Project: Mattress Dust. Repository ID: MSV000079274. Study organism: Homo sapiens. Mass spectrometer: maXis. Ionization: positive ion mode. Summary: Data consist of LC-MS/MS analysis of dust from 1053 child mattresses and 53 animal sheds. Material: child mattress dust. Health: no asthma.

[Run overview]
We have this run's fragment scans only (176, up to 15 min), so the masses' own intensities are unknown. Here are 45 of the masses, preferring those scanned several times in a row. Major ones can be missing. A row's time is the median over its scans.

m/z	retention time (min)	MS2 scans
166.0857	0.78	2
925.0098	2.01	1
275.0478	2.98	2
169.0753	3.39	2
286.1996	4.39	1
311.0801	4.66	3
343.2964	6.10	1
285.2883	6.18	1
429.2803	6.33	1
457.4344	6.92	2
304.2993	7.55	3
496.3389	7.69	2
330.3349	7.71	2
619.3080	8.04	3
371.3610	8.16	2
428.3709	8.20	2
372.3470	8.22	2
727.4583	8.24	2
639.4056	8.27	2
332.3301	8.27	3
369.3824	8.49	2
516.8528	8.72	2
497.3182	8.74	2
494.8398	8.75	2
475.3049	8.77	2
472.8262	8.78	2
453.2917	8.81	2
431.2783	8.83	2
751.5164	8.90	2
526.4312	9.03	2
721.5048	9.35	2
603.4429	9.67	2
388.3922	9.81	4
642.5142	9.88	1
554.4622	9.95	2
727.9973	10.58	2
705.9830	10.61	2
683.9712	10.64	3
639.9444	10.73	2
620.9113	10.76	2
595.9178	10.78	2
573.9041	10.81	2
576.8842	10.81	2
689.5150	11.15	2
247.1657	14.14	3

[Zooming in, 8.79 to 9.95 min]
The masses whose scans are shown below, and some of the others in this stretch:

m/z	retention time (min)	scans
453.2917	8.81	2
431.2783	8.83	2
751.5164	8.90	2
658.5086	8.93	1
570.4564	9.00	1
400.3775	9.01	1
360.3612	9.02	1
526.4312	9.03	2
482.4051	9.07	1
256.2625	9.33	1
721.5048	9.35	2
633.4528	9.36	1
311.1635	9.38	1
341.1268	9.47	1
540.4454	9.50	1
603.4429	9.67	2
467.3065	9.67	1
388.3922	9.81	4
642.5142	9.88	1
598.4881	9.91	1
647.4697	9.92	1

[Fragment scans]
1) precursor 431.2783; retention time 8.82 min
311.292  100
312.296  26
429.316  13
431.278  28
The ion is C26H39O5+. A better scan would help confirm this.

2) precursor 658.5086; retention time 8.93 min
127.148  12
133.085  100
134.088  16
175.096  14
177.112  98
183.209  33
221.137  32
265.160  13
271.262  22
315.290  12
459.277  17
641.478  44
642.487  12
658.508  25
Tentatively C13-Alcohol-10-ethoxylate, CCCCCCCCCCCCCOCCOCCOCCOCCOCCOCCOCCOCCOCCOCCO or a related isomer (C33H68O11, [M+NH4]+). Confidence 0.52. Class: Organooxygen compounds.
Peaks: 127.148 = C9H19+; 133.085 = C6H13O3+; 175.096 = C8H15O4+; 183.209 = C13H27+; 221.137 = C10H21O5+; 265.160 = C19H21O+; 271.262 = C17H35O2+; 315.290 = C19H39O3+; 459.277 = C20H43O11+; 641.478 = C33H69O11+ (loss of NH3); 658.508 = C33H72NO11+ precursor
Candidates for C33H68O11 [M+NH4]+, with the chance of each: C13-Alcohol-10-ethoxylate, CCCCCCCCCCCCCOCCOCCOCCOCCOCCOCCOCCOCCOCCOCCO (41%); CC(C)CCCCCCCCCCOCCOCCOCCOCCOCCOCCOCCOCCOCCOCCO (4%); something else (55%)

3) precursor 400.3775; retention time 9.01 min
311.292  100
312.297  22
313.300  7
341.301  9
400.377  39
Tentatively 2-hydroxyethyl-dimethyl-(2-octadecanoyloxyethyl)azanium, CCCCCCCCCCCCCCCCCC(=O)OCC[N+](C)(C)CCO or a related isomer (C24H50NO3, [M]+). Confidence 0.59.
Peaks: 311.292 = C20H39O2+ (loss of C4H11NO); 400.377 = C24H50NO3+ precursor

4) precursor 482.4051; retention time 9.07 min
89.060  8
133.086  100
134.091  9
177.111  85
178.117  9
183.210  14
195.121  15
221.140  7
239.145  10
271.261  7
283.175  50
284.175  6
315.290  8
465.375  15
Likely formula C25H52O7 ([M+NH4]+, ion C25H56NO7+). Confidence 0.87. Class: Organooxygen compounds.
Peaks: 183.210 = C13H27+; 195.121 = C8H19O5+; 283.175 = C12H27O7+; 465.375 = C25H53O7+ (loss of NH3)
Candidates for C25H52O7 [M+NH4]+, with the chance of each: CCCCCCCCCCCCCOCCOCCOCCOCCOCCOCCO (24%); CCCCCCCCCCCC(C)OCCOCCOCCOCCOCCOCCO (in silico) (8%); something else (68%)

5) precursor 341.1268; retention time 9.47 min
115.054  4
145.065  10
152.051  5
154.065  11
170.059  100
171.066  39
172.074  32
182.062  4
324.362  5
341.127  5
Tentative composition C22H17N2O2+. Confidence 0.68.
Peaks: 115.054 = C9H7+; 145.065 = C10H9O+; 152.051 = C11H6N+; 154.065 = C11H8N+; 170.059 = C11H8NO+; 172.074 = C11H10NO+; 182.062 = C12H8NO+; 341.127 = C22H17N2O2+ precursor
Candidates for C22H16N2O2 [M+H]+, with the chance of each: Oc1ccc2ccccc2c1C=NN=Cc1c(O)ccc2ccccc12 (48%); Oc1ccc(C=NN=Cc2ccc(O)c3ccccc23)c2ccccc12 (3%); something else (49%)

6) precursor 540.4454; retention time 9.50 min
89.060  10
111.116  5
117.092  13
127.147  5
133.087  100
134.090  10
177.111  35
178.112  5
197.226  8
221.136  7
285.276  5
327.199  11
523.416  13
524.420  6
Tentatively CCCCCCCCCCCCCCOCCOCCOCCOCCOCCOCCOCCO or a related isomer (C28H58O8, [M+NH4]+). Confidence 0.52.
Peaks: 111.116 = C8H15+; 117.092 = C6H13O2+; 127.147 = C9H19+; 197.226 = C14H29+; 285.276 = C18H37O2+; 327.199 = C14H31O8+; 523.416 = C28H59O8+ (loss of NH3); 524.420 = C27H58NO8+ (loss of CH4)

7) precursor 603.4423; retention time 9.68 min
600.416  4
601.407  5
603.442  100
Tentative composition C31H64NaO9+. A better scan would help confirm this.

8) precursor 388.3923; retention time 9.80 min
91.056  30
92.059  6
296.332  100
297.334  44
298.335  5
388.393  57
[M]+ of C27H50N: N-Benzyldimethylstearyl ammonium, CCCCCCCCCCCCCCCCCC[N+](C)(C)Cc1ccccc1, or an isomer much like it. A better scan would help confirm this. Confidence 0.91.
Peaks: 296.332 = C20H42N+ (loss of C7H8); 388.393 = C27H50N+ precursor

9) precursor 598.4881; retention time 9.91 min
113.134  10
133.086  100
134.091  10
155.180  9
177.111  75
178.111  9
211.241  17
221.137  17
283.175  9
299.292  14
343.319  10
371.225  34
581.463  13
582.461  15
Tentatively CCCCCCCCCCCCCCCOCCOCCOCCOCCOCCOCCOCCOCCO or a related isomer (C31H64O9, [M+NH4]+). Confidence 0.51. Class: Organooxygen compounds.
Peaks: 113.134 = C8H17+; 155.180 = C11H23+; 211.241 = C15H31+; 283.175 = C12H27O7+; 299.292 = C19H39O2+; 371.225 = C16H35O9+; 581.463 = C31H65O9+ (loss of NH3); 582.461 = C30H64NO9+ (loss of CH4)
Candidates for C31H64O9 [M+NH4]+, with the chance of each: CCCCCCCCCCCCCCCOCCOCCOCCOCCOCCOCCOCCOCCO (41%); something else (59%)

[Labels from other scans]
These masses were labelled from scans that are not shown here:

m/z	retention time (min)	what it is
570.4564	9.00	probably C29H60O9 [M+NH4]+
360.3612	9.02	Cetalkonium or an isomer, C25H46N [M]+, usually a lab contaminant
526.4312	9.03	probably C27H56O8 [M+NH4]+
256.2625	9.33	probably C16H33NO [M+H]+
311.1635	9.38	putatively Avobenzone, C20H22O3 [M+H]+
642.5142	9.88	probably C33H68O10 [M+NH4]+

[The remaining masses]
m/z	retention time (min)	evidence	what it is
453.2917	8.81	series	likely an ethoxylated polymer, in a series with steps of C2H4O
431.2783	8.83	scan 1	probably C26H39O5+, in a PEG-type series, so probably a contaminant
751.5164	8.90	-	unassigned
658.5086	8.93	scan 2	tentatively C13-Alcohol-10-ethoxylate or an isomer, C33H68O11 [M+NH4]+, usually a lab contaminant
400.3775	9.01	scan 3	tentatively 2-hydroxyethyl-dimethyl-(2-octadecanoyloxyethyl)azanium or an isomer, C24H50NO3 [M]+, usually a lab contaminant
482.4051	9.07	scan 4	probably C25H52O7 [M+NH4]+
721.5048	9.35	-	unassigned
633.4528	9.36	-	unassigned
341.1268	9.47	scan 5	tentatively C22H17N2O2+
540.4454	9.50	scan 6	tentatively CCCCCCCCCCCCCCOCCOCCOCCOCCOCCOCCOCCO or an isomer, C28H58O8 [M+NH4]+, usually a lab contaminant
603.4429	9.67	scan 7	tentatively C31H64NaO9+
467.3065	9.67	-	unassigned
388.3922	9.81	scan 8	likely N-Benzyldimethylstearyl ammonium or an isomer, C27H50N [M]+, usually a lab contaminant
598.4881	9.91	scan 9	tentatively CCCCCCCCCCCCCCCOCCOCCOCCOCCOCCOCCOCCOCCO or an isomer, C31H64O9 [M+NH4]+, usually a lab contaminant
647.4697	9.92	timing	probably [M+Na]+ of the molecule that gives 642.5142 (C33H68O10)

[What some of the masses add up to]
- At 9.88 min, 2 masses probably come from one molecule, C33H68O10: 642.5142 [M+NH4]+ and 647.4697 [M+Na]+.